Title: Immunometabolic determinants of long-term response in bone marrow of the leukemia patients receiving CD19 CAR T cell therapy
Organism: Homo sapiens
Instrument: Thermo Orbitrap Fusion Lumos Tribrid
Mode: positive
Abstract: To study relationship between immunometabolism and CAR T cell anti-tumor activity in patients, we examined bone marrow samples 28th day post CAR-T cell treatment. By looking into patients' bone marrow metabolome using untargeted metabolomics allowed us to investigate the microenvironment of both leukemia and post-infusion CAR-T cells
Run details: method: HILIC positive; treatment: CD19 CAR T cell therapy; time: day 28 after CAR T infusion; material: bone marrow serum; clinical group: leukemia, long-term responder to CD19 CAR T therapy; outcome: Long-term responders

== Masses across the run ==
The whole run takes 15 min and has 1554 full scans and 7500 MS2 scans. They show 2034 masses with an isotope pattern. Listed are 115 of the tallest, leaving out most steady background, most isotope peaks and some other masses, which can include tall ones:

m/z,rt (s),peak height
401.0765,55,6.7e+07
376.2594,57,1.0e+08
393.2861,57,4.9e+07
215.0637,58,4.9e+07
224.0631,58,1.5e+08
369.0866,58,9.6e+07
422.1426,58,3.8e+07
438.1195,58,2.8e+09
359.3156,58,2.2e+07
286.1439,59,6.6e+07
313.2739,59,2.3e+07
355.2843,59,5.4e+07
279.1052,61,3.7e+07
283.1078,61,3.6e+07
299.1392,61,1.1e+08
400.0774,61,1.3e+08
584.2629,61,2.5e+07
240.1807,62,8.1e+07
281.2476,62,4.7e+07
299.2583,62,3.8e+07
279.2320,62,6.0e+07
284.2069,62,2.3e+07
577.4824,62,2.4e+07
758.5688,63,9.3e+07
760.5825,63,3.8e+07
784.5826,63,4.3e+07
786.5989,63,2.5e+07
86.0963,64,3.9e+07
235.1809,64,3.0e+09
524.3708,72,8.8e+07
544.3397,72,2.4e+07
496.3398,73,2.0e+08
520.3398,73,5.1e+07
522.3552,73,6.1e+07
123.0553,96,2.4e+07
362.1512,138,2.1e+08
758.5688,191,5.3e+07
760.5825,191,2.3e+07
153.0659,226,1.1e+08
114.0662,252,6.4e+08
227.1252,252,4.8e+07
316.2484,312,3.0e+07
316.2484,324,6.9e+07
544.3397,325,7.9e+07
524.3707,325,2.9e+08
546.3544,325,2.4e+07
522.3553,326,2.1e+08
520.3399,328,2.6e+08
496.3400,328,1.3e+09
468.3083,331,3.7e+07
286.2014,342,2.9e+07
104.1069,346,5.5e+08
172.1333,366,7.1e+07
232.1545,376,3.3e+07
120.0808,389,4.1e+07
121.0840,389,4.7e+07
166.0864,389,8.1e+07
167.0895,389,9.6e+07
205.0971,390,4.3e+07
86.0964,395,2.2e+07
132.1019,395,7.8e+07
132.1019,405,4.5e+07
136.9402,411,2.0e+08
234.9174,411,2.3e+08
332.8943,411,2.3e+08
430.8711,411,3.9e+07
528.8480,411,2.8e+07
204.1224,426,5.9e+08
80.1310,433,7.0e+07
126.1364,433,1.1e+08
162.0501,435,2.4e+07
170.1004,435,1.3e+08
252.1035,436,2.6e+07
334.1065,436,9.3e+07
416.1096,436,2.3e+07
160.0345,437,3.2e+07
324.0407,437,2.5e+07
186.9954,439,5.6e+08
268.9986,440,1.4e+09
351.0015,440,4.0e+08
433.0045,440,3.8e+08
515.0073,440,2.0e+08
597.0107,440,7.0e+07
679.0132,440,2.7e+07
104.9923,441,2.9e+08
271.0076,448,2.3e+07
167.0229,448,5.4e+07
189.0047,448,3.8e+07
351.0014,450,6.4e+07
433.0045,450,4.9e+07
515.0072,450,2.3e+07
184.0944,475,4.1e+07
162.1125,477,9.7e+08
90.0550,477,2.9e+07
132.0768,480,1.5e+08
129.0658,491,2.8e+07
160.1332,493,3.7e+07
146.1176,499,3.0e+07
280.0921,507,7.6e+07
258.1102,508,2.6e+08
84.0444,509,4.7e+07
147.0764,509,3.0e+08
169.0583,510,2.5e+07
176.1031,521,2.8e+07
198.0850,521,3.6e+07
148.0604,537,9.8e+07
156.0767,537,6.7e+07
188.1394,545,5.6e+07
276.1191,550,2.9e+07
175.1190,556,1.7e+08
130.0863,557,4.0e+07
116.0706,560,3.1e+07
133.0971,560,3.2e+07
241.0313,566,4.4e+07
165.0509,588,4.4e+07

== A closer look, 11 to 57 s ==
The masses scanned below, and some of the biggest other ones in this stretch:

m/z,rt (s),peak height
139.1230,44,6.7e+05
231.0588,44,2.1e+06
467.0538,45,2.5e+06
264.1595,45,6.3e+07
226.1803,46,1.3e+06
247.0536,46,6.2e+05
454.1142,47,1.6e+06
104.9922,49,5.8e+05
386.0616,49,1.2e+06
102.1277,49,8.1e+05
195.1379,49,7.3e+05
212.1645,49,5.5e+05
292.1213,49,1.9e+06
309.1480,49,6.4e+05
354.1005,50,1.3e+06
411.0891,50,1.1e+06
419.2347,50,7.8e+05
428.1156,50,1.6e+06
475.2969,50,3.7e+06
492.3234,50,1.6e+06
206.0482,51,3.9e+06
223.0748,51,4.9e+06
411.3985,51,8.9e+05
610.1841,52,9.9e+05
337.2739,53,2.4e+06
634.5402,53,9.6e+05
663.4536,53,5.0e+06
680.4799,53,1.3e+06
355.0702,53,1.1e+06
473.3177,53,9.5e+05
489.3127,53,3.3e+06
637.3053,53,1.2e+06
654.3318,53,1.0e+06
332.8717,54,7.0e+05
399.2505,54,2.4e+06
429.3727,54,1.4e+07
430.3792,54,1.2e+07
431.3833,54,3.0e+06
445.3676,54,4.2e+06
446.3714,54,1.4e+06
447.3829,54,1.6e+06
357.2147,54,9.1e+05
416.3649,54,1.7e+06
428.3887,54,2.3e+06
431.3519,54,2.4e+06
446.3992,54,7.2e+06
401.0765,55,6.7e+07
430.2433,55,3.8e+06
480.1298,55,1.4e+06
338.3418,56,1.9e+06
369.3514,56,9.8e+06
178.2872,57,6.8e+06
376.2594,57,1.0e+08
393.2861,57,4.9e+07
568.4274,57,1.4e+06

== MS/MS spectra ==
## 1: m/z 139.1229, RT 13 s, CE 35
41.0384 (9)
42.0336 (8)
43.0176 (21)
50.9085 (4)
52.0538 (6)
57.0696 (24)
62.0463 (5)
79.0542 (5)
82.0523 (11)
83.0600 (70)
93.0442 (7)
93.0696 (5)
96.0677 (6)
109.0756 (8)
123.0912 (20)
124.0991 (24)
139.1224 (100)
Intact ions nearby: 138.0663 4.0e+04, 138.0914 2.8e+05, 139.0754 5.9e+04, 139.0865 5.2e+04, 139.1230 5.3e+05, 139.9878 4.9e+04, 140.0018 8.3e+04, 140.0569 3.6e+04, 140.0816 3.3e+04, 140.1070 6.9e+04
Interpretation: The ion is C8H15N2+.
Fragment ions:
m/z 41.0384 C3H5+ (C5H10N2 lost)
m/z 42.0336 C2H4N+ (C6H11N lost)
m/z 57.0696 C4H9+ (C4H6N2 lost)
m/z 79.0542 C6H7+ (C2H8N2 lost)
m/z 83.0600 C4H7N2+ (C4H8 lost)
m/z 93.0696 C7H9+ (CH6N2 lost)
m/z 109.0756 C6H9N2+ (C2H6 lost)
m/z 123.0912 C7H11N2+ (CH4 lost)
m/z 139.1224 C8H15N2+ (precursor)

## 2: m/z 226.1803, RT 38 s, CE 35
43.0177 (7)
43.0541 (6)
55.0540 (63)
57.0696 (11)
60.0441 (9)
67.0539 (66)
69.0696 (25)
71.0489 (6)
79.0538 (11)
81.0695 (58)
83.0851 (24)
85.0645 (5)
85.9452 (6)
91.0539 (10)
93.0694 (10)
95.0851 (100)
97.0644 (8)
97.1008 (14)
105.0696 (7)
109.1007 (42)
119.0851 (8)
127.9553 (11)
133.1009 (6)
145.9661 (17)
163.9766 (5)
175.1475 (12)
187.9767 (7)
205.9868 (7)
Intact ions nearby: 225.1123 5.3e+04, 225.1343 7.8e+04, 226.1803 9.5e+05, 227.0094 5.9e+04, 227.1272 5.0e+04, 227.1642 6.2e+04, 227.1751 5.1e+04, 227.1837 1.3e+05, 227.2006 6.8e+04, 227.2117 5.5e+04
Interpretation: The ion is C13H24NO2+.
Fragment ions:
m/z 43.0177 C2H3O+
m/z 43.0541 C3H7+
m/z 55.0540 C4H7+
m/z 57.0696 C4H9+
m/z 60.0441 C2H6NO+
m/z 67.0539 C5H7+
m/z 69.0696 C5H9+
m/z 71.0489 C4H7O+
m/z 79.0538 C6H7+
m/z 81.0695 C6H9+
m/z 83.0851 C6H11+
m/z 85.0645 C5H9O+
m/z 91.0539 C7H7+
m/z 93.0694 C7H9+
m/z 95.0851 C7H11+
m/z 97.0644 C6H9O+
m/z 97.1008 C7H13+
m/z 105.0696 C8H9+
m/z 109.1007 C8H13+
m/z 119.0851 C9H11+
m/z 133.1009 C10H13+

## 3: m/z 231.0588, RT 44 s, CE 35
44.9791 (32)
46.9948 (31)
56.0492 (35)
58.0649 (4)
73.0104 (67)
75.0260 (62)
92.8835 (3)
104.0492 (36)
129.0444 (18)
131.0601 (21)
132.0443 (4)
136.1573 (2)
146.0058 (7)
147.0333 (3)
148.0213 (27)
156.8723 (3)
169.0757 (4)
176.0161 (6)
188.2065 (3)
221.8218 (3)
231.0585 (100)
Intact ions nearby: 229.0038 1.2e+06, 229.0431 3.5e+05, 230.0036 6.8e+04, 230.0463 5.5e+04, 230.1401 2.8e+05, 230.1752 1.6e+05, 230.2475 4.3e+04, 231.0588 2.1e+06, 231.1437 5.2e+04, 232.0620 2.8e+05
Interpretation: Tentative composition C12H11N2OS+.
Fragment ions:
m/z 44.9791 CHS+
m/z 46.9948 CH3S+
m/z 56.0492 C3H6N+
m/z 73.0104 C3H5S+
m/z 104.0492 C7H6N+
m/z 129.0444 C8H5N2+
m/z 131.0601 C8H7N2+ (C4H4OS lost)
m/z 132.0443 C8H6NO+ (C4H5NS lost)
m/z 148.0213 C8H6NS+ (C4H5NO lost)
m/z 169.0757 C11H9N2+ (CH2OS lost)
m/z 176.0161 C9H6NOS+ (C3H5N lost)
m/z 231.0585 C12H11N2OS+ (precursor)

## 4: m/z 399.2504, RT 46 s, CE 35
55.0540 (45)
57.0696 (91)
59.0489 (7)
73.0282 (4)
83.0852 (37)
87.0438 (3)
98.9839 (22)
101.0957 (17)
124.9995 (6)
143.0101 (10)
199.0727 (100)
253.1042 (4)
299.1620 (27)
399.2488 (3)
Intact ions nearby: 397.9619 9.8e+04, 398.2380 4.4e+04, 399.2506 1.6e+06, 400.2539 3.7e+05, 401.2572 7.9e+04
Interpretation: [M+H]+ of C18H39O7P; best candidate, uncertain: Tri(butoxyethyl)phosphate, CCCCOCCOP(=O)(OCCOCCCC)OCCOCCCC. Likely class: Organic phosphoric acids and derivatives.
Structure candidates for C18H39O7P [M+H]+, most likely first:
Tri(butoxyethyl)phosphate, CCCCOCCOP(=O)(OCCOCCCC)OCCOCCCC (55%)
something else (45%)
Fragment ions:
m/z 55.0540 C4H7+
m/z 57.0696 C4H9+
m/z 59.0489 C3H7O+
m/z 83.0852 C6H11+
m/z 98.9839 H4O4P+
m/z 101.0957 C6H13O+
m/z 124.9995 C2H6O4P+
m/z 143.0101 C2H8O5P+
m/z 199.0727 C6H16O5P+
m/z 399.2488 C18H40O7P+ (precursor)

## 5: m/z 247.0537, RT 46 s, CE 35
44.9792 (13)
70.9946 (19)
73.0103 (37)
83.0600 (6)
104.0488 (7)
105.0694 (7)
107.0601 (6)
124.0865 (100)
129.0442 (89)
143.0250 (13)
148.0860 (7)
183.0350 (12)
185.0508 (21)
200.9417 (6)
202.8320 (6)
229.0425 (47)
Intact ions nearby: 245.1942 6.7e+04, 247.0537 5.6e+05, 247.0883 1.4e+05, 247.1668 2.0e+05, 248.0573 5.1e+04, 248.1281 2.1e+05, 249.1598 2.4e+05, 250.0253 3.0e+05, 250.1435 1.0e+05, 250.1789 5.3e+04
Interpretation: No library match. No confident formula. Losses from the precursor: H2O to 229.0425. Low-mass fragments fit 129.0442 C8H5N2+, 107.0601 C6H7N2+, 105.0694 C8H9+, 104.0488 C7H6N+, 83.0600 C4H7N2+.

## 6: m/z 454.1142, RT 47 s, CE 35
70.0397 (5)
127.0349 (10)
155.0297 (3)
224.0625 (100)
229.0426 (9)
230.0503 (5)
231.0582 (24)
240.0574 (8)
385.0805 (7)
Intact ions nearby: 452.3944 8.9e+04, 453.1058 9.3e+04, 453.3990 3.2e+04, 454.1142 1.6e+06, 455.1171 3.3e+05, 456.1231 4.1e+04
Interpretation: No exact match. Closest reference: Isavuconazole, CC(c1nc(-c2ccc(C#N)cc2)cs1)C(O)(Cn1cncn1)c1cc(F)ccc1F ([M+H]+ 438.1195), shifted by +15.9949 (+O). Likely C22H17F2N5O2S, observed as [M+H]+. The link is tentative.
Fragment ions:
m/z 127.0349 C7H5F2+
m/z 155.0297 C8H5F2O+
m/z 224.0625 C10H8F2N3O+
m/z 385.0805 C20H15F2N2O2S+ (C2H3N3 lost)

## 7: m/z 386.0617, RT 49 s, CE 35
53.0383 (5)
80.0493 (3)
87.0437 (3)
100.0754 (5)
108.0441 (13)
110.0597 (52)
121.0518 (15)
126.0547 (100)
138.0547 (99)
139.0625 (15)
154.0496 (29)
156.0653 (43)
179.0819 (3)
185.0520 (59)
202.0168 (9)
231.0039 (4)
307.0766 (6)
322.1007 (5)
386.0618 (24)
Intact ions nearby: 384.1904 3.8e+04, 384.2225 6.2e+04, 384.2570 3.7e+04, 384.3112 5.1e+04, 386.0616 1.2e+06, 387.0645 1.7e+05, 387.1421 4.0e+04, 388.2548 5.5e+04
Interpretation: Likely formula C15H13F2N3O5S ([M+H]+, ion C15H14F2N3O5S+). Likely class: Benzimidazoles.
Structure candidates for C15H13F2N3O5S [M+H]+, most likely first:
COc1c(CS(=O)(=O)c2nc3ccc(OC(F)F)cc3[nH]2)[nH]ccc1=O (in silico) (18%)
something else (82%)
Fragment ions:
m/z 53.0383 C4H5+
m/z 100.0754 C5H10NO+
m/z 108.0441 C6H6NO+
m/z 110.0597 C6H8NO+
m/z 121.0518 C7H7NO+•
m/z 185.0520 C8H7F2N2O+
m/z 386.0618 C15H14F2N3O5S+ (precursor)

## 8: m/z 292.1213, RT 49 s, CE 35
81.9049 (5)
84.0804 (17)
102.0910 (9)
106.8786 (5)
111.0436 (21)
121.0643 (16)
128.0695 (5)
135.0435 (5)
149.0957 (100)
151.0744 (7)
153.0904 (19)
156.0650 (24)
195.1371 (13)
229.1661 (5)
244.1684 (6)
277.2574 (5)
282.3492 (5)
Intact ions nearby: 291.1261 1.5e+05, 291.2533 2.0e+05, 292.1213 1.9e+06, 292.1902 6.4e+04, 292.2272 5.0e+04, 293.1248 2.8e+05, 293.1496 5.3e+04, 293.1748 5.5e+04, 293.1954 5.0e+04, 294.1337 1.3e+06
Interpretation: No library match. Tentative formulas, best first: C12H22NO5S+ 0.85; C14H19N3O2P+ 0.10. If right, neutral C12H21NO5S, [M+H]+. If C12H22NO5S+: peaks explained: 195.1371 C12H19O2+, 156.0650 C7H10NO3+, 153.0904 C9H13O2+, 151.0744 C9H11O2+, 149.0957 C10H13O+, 135.0435 C8H7O2+, 128.0695 C6H10NO2+, 121.0643 C8H9O+, 111.0436 C6H7O2+, 102.0910 C5H12NO+, 84.0804 C5H10N+.

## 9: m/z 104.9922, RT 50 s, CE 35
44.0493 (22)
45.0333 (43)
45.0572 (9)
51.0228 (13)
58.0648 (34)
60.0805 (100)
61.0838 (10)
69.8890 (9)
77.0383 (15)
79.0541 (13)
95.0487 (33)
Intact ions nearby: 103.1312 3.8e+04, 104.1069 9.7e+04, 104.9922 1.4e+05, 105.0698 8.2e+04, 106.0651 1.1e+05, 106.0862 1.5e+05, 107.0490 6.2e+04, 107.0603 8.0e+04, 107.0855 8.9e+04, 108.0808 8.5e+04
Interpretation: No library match. No confident formula.

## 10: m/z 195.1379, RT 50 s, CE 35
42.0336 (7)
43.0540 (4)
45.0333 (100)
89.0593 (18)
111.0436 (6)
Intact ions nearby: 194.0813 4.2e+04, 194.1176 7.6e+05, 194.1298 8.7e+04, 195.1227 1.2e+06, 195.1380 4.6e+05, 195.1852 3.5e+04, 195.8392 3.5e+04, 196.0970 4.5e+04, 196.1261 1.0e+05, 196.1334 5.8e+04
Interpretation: Likely formula C12H18O2 ([M+H]+, ion C12H19O2+).
Structure candidates for C12H18O2 [M+H]+, most likely first:
4-Hexylresorcinol, CCCCCCc1ccc(O)cc1O (16%)
something else (84%)
Fragment ions:
m/z 45.0333 C2H5O+
m/z 111.0436 C6H7O2+ (C6H12 lost)

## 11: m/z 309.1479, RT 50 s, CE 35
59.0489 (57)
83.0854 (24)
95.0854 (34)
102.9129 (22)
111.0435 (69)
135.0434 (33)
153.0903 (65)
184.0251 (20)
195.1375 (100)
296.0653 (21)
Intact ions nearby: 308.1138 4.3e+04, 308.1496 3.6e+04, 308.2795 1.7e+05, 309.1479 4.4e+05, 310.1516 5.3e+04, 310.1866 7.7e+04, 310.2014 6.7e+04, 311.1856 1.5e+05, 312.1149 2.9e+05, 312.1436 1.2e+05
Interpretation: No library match. Tentative formulas, best first: C20H21O3+ 0.50. Low-mass fragments fit 111.0435 C6H7O2+, 95.0854 C7H11+, 83.0854 C6H11+, 59.0489 C3H7O+.

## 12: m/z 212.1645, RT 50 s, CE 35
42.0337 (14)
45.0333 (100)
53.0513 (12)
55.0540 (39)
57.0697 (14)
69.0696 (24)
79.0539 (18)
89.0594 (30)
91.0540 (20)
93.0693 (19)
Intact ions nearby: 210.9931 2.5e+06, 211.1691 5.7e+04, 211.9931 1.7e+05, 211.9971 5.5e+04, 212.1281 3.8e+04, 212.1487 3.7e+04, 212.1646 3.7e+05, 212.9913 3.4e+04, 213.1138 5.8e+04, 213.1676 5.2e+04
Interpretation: Tentative composition C12H22NO2+.
Fragment ions:
m/z 42.0337 C2H4N+
m/z 45.0333 C2H5O+
m/z 55.0540 C4H7+
m/z 57.0697 C4H9+
m/z 69.0696 C5H9+
m/z 79.0539 C6H7+
m/z 91.0540 C7H7+
m/z 93.0693 C7H9+

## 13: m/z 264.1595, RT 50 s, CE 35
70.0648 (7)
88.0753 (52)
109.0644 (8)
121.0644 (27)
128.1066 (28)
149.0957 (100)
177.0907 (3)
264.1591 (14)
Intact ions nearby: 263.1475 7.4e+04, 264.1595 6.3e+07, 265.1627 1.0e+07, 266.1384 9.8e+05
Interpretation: Likely formula C15H21NO3 ([M+H]+, ion C15H22NO3+). Likely class: Organooxygen compounds.
Structure candidates for C15H21NO3 [M+H]+, most likely first:
1-(4-methoxyphenyl)-2-methyl-2-morpholin-4-ylpropan-1-one, COc1ccc(C(=O)C(C)(C)N2CCOCC2)cc1 (49%)
1-(3-methoxyphenyl)-2-methyl-2-morpholin-4-ylpropan-1-one, COc1cccc(C(=O)C(C)(C)N2CCOCC2)c1 (26%)
something else (25%)
Fragment ions:
m/z 70.0648 C4H8N+
m/z 88.0753 C4H10NO+
m/z 109.0644 C7H9O+
m/z 121.0644 C8H9O+
m/z 128.1066 C7H14NO+
m/z 149.0957 C10H13O+
m/z 264.1591 C15H22NO3+ (precursor)

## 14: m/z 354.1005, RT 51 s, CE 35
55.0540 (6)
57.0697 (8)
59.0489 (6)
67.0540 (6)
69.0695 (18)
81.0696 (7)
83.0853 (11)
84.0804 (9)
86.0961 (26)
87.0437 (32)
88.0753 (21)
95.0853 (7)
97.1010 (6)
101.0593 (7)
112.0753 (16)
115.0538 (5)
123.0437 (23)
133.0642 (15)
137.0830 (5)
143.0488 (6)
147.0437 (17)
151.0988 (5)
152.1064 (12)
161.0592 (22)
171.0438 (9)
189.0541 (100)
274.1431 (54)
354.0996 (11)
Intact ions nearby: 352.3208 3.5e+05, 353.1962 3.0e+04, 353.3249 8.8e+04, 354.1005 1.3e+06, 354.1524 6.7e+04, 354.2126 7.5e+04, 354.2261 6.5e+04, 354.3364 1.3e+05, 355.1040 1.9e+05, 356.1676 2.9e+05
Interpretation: Likely formula C16H19NO6S ([M+H]+, ion C16H20NO6S+).
Structure candidates for C16H19NO6S [M+H]+, most likely first:
O=C(C=CC=Cc1ccc(O)c(OS(=O)(=O)O)c1)N1CCCCC1 (in silico) (8%)
O=C(C=CC=Cc1ccc(OS(=O)(=O)O)c(O)c1)N1CCCCC1 (in silico) (7%)
something else (85%)
Fragment ions:
m/z 55.0540 C4H7+
m/z 57.0697 C4H9+
m/z 59.0489 C3H7O+
m/z 67.0540 C5H7+
m/z 69.0695 C5H9+
m/z 81.0696 C6H9+
m/z 83.0853 C6H11+
m/z 84.0804 C5H10N+
m/z 86.0961 C5H12N+
m/z 87.0437 C4H7O2+
m/z 88.0753 C4H10NO+
m/z 95.0853 C7H11+
m/z 97.1010 C7H13+
m/z 101.0593 C5H9O2+
m/z 112.0753 C6H10NO+
m/z 115.0538 C9H7+
m/z 123.0437 C7H7O2+
m/z 133.0642 C9H9O+
m/z 143.0488 C10H7O+
m/z 147.0437 C9H7O2+
m/z 152.1064 C9H14NO+
m/z 161.0592 C10H9O2+
m/z 171.0438 C11H7O2+
m/z 189.0541 C11H9O3+
m/z 274.1431 C16H20NO3+ (SO3 lost)
m/z 354.0996 C16H20NO6S+ (precursor)

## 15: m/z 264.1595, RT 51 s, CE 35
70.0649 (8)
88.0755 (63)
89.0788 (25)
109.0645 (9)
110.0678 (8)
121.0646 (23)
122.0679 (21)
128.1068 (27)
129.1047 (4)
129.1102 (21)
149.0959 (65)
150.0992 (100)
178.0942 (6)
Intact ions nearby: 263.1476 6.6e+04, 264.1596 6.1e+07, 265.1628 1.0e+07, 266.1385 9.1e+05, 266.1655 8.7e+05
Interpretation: Likely formula C15H21NO3 ([M+H]+, ion C15H22NO3+).
Structure candidates for C15H21NO3 [M+H]+, most likely first:
1-(4-methoxyphenyl)-2-methyl-2-morpholin-4-ylpropan-1-one, COc1ccc(C(=O)C(C)(C)N2CCOCC2)cc1 (27%)
1-(3-methoxyphenyl)-2-methyl-2-morpholin-4-ylpropan-1-one, COc1cccc(C(=O)C(C)(C)N2CCOCC2)c1 (5%)
2-(4-methoxyphenyl)-2-methyl-1-morpholin-4-ylpropan-1-one, COc1ccc(C(C)(C)C(=O)N2CCOCC2)cc1 (4%)
something else (64%)
Fragment ions:
m/z 70.0649 C4H8N+
m/z 88.0755 C4H10NO+
m/z 109.0645 C7H9O+
m/z 121.0646 C8H9O+
m/z 128.1068 C7H14NO+
m/z 149.0959 C10H13O+

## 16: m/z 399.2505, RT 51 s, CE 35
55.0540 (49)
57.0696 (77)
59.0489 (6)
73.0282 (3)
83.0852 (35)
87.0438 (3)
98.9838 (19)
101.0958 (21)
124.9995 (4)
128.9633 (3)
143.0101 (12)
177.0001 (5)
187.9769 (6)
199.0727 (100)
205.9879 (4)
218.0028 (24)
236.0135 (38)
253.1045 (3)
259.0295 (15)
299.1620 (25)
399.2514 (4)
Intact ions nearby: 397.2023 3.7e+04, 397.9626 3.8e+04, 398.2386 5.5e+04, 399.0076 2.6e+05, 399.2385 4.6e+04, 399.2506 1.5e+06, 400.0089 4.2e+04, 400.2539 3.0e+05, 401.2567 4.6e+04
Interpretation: [M+H]+ of C18H39O7P; best candidate, uncertain: Tri(butoxyethyl)phosphate, CCCCOCCOP(=O)(OCCOCCCC)OCCOCCCC. Likely class: Organic phosphoric acids and derivatives.
Structure candidates for C18H39O7P [M+H]+, most likely first:
Tri(butoxyethyl)phosphate, CCCCOCCOP(=O)(OCCOCCCC)OCCOCCCC (53%)
something else (47%)
Fragment ions:
m/z 55.0540 C4H7+
m/z 57.0696 C4H9+
m/z 59.0489 C3H7O+
m/z 83.0852 C6H11+
m/z 98.9838 H4O4P+
m/z 101.0958 C6H13O+
m/z 143.0101 C2H8O5P+
m/z 199.0727 C6H16O5P+
m/z 399.2514 C18H40O7P+ (precursor)

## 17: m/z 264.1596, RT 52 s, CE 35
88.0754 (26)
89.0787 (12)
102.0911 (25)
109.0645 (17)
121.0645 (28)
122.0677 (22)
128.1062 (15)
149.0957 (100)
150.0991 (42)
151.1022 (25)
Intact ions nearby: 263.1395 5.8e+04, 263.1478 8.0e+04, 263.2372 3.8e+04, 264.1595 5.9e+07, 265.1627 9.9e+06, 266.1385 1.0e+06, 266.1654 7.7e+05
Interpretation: Likely formula C15H21NO3 ([M+H]+, ion C15H22NO3+).
Structure candidates for C15H21NO3 [M+H]+, most likely first:
1-(4-methoxyphenyl)-2-methyl-2-morpholin-4-ylpropan-1-one, COc1ccc(C(=O)C(C)(C)N2CCOCC2)cc1 (27%)
1-(3-methoxyphenyl)-2-methyl-2-morpholin-4-ylpropan-1-one, COc1cccc(C(=O)C(C)(C)N2CCOCC2)c1 (5%)
2-(4-methoxyphenyl)-2-methyl-1-morpholin-4-ylpropan-1-one, COc1ccc(C(C)(C)C(=O)N2CCOCC2)cc1 (4%)
something else (64%)
Fragment ions:
m/z 88.0754 C4H10NO+
m/z 102.0911 C5H12NO+
m/z 109.0645 C7H9O+
m/z 121.0645 C8H9O+
m/z 128.1062 C7H14NO+
m/z 149.0957 C10H13O+

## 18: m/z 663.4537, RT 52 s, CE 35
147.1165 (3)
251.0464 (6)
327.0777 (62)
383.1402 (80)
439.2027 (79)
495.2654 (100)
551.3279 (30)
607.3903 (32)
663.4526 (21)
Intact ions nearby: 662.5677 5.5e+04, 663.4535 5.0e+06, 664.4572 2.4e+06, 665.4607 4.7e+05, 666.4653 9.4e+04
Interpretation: The ion is C42H64O4P+. Likely class: Organic phosphoric acids and derivatives.
Fragment ions:
m/z 251.0464 C12H12O4P+
m/z 327.0777 C18H16O4P+
m/z 383.1402 C22H24O4P+
m/z 439.2027 C26H32O4P+
m/z 495.2654 C30H40O4P+
m/z 551.3279 C34H48O4P+
m/z 607.3903 C38H56O4P+ (C4H8 lost)
m/z 663.4526 C42H64O4P+ (precursor)

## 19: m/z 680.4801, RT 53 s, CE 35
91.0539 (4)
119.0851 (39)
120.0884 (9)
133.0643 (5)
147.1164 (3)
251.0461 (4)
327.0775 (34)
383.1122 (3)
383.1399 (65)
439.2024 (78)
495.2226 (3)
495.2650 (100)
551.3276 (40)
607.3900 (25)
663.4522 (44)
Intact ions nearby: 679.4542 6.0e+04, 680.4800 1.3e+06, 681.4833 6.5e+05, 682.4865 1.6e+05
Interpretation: [M+NH4]+ of C42H63O4P; probably Tris(2,4-di-tert-butylphenyl)phosphate, CC(C)(C)c1ccc(OP(=O)(Oc2ccc(C(C)(C)C)cc2C(C)(C)C)Oc2ccc(C(C)(C)C)cc2C(C)(C)C)c(C(C)(C)C)c1 or a near isomer. Likely class: Organic phosphoric acids and derivatives.
Structure candidates for C42H63O4P [M+NH4]+, most likely first:
Tris(2,4-di-tert-butylphenyl)phosphate, CC(C)(C)c1ccc(OP(=O)(Oc2ccc(C(C)(C)C)cc2C(C)(C)C)Oc2ccc(C(C)(C)C)cc2C(C)(C)C)c(C(C)(C)C)c1 (41%)
something else (59%)
Fragment ions:
m/z 119.0851 C9H11+
m/z 133.0643 C9H9O+
m/z 251.0461 C12H12O4P+
m/z 327.0775 C18H16O4P+
m/z 383.1399 C22H24O4P+
m/z 439.2024 C26H32O4P+
m/z 495.2650 C30H40O4P+
m/z 551.3276 C34H48O4P+
m/z 607.3900 C38H56O4P+ (C4H11N lost)
m/z 663.4522 C42H64O4P+ (NH3 lost)

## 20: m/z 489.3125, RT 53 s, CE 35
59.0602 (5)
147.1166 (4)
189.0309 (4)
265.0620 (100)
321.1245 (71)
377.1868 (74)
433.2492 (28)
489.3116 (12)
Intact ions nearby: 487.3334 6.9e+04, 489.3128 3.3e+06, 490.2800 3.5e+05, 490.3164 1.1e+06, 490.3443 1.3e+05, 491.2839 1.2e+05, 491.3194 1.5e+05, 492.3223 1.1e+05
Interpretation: Likely formula C29H45O4P ([M+H]+, ion C29H46O4P+). Likely class: Organic phosphoric acids and derivatives.
Fragment ions:
m/z 147.1166 C11H15+
m/z 189.0309 C7H10O4P+
m/z 265.0620 C13H14O4P+
m/z 321.1245 C17H22O4P+
m/z 377.1868 C21H30O4P+
m/z 433.2492 C25H38O4P+ (C4H8 lost)
m/z 489.3116 C29H46O4P+ (precursor)

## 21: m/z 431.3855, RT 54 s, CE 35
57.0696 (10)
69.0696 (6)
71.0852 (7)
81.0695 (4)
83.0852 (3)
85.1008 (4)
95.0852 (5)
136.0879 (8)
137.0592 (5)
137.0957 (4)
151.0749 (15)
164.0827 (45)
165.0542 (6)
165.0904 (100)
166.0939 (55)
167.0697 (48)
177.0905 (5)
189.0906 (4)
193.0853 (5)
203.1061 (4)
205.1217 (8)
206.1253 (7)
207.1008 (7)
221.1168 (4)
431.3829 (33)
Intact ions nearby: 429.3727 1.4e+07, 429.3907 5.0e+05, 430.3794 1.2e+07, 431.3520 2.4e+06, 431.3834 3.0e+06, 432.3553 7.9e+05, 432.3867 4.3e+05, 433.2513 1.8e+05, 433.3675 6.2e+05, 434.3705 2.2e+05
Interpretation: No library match. Tentative formulas, best first: C24H51N2O4+ 0.13. Low-mass fragments fit 167.0697 C9H11O3+, 165.0904 C10H13O2+, 151.0749 C9H11O2+, 71.0852 C5H11+, 69.0696 C5H9+, 57.0696 C4H9+.

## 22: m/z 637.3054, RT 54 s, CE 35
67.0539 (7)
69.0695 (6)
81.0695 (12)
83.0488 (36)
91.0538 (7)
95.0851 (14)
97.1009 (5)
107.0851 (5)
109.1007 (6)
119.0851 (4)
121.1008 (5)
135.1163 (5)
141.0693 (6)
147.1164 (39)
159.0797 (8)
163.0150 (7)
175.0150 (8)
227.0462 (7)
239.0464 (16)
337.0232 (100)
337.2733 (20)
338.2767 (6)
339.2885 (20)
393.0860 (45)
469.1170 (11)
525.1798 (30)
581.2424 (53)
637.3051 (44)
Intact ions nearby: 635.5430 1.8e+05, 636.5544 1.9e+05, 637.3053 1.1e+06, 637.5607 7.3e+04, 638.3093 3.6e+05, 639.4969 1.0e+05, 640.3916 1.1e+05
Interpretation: Likely formula C33H50O8P2 ([M+H]+, ion C33H51O8P2+).
Structure candidates for C33H50O8P2 [M+H]+, most likely first:
CC(C)(C)c1ccc(OP2(=O)OCC3(CO2)COP(=O)(Oc2ccc(C(C)(C)C)cc2C(C)(C)C)OC3)c(C(C)(C)C)c1 (28%)
something else (72%)
Fragment ions:
m/z 67.0539 C5H7+
m/z 69.0695 C5H9+
m/z 81.0695 C6H9+
m/z 83.0488 C5H7O+
m/z 91.0538 C7H7+
m/z 95.0851 C7H11+
m/z 97.1009 C7H13+
m/z 107.0851 C8H11+
m/z 109.1007 C8H13+
m/z 119.0851 C9H11+
m/z 121.1008 C9H13+
m/z 135.1163 C10H15+
m/z 141.0693 C11H9+
m/z 147.1164 C11H15+
m/z 159.0797 C11H11O+
m/z 163.0150 C5H8O4P+
m/z 175.0150 C6H8O4P+
m/z 227.0462 C10H12O4P+
m/z 239.0464 C11H12O4P+
m/z 337.0232 C11H15O8P2+
m/z 337.2733 C21H37O3+
m/z 339.2885 C21H39O3+
m/z 393.0860 C15H23O8P2+
m/z 469.1170 C21H27O8P2+
m/z 525.1798 C25H35O8P2+
m/z 581.2424 C29H43O8P2+ (C4H8 lost)
m/z 637.3051 C33H51O8P2+ (precursor)

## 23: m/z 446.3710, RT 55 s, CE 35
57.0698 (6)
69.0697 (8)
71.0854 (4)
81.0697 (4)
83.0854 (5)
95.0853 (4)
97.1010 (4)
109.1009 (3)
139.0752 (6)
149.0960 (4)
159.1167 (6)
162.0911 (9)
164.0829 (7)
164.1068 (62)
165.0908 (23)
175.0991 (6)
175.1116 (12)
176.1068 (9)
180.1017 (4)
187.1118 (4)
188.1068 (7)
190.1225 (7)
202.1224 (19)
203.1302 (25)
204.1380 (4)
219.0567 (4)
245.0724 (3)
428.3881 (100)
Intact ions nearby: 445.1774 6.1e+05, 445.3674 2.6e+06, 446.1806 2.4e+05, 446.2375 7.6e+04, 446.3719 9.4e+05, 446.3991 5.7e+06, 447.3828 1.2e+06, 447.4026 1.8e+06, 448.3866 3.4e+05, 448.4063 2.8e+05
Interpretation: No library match. No confident formula. Low-mass fragments fit 165.0908 C10H13O2+, 164.1068 C10H14NO+, 159.1167 C12H15+, 139.0752 C8H11O2+, 83.0854 C6H11+, 69.0697 C5H9+, 57.0698 C4H9+. The spectrum may be mixed.

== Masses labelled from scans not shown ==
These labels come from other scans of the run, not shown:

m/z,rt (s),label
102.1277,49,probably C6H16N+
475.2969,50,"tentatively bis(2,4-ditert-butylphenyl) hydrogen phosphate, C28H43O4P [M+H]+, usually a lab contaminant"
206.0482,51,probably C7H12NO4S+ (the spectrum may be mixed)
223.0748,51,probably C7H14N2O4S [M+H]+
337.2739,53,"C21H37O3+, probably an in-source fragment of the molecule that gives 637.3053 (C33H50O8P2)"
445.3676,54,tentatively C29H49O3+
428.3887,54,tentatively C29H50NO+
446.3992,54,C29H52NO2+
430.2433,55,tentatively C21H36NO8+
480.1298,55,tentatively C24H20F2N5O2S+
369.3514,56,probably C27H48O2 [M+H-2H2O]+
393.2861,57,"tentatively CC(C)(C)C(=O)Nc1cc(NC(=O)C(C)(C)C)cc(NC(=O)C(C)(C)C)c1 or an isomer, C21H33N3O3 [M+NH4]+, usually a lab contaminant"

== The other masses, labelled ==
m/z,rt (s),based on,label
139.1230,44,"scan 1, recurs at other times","C8H15N2+ (perhaps background, or a peak's tail)"
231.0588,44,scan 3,tentatively C12H11N2OS+
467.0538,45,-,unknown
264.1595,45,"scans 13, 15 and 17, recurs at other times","probably C15H21NO3 [M+H]+ (perhaps background, or a peak's tail)"
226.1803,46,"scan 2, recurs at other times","C13H24NO2+ (perhaps background, or a peak's tail)"
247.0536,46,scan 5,unknown
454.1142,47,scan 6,probably C22H17F2N5O2S [M+H]+
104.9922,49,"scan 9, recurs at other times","unknown (perhaps background, or a peak's tail)"
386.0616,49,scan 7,probably C15H13F2N3O5S [M+H]+
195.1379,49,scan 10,probably C12H18O2 [M+H]+
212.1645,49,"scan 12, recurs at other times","tentatively C12H22NO2+ (perhaps background, or a peak's tail)"
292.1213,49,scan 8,unknown
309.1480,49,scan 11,unknown
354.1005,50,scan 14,probably C16H19NO6S [M+H]+
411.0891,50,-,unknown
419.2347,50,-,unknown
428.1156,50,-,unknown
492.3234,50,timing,"probably [M+NH4]+ of the molecule that gives 475.2969 (C28H43O4P), usually a lab contaminant"
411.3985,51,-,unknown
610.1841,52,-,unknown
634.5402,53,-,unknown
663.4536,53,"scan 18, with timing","probably [M+H]+ of the molecule that gives 680.4799 (likely Tris(2,4-di-tert-butylphenyl)phosphate or an isomer), usually a lab contaminant"
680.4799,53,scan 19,"likely Tris(2,4-di-tert-butylphenyl)phosphate or an isomer, C42H63O4P [M+NH4]+, usually a lab contaminant"
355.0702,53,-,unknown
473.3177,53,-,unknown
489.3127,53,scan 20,probably C29H45O4P [M+H]+
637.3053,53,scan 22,probably C33H50O8P2 [M+H]+
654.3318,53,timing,probably [M+NH4]+ of the molecule that gives 637.3053 (C33H50O8P2)
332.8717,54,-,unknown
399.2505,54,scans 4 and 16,"tentatively Tri(butoxyethyl)phosphate, C18H39O7P [M+H]+, usually a lab contaminant"
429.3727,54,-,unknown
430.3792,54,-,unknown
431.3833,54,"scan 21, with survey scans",probably an isotope peak of 430.3792
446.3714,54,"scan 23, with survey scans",probably an isotope peak of 445.3676
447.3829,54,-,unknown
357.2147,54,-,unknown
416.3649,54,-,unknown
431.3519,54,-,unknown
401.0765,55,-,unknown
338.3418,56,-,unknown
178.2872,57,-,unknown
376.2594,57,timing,"probably [M+H]+ of the molecule that gives 393.2861 (C21H33N3O3), usually a lab contaminant"
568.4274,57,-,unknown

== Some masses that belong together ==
- At 50 s, 2 masses probably come from one molecule, tentatively bis(2,4-ditert-butylphenyl) hydrogen phosphate (C28H43O4P), usually a lab contaminant: 475.2969 [M+H]+ and 492.3234 [M+NH4]+.
- At 53 s, 2 masses probably come from one molecule, likely Tris(2,4-di-tert-butylphenyl)phosphate or an isomer (C42H63O4P), usually a lab contaminant: 680.4799 [M+NH4]+ and 663.4536 [M+H]+.
- At 53 s, 3 masses probably come from one molecule, C33H50O8P2: 637.3053 [M+H]+, 654.3318 [M+NH4]+ and 337.2739 fragment.
- At 57 s, 2 masses probably come from one molecule, tentatively CC(C)(C)C(=O)Nc1cc(NC(=O)C(C)(C)C)cc(NC(=O)C(C)(C)C)c1 or an isomer (C21H33N3O3), usually a lab contaminant: 393.2861 [M+NH4]+ and 376.2594 [M+H]+.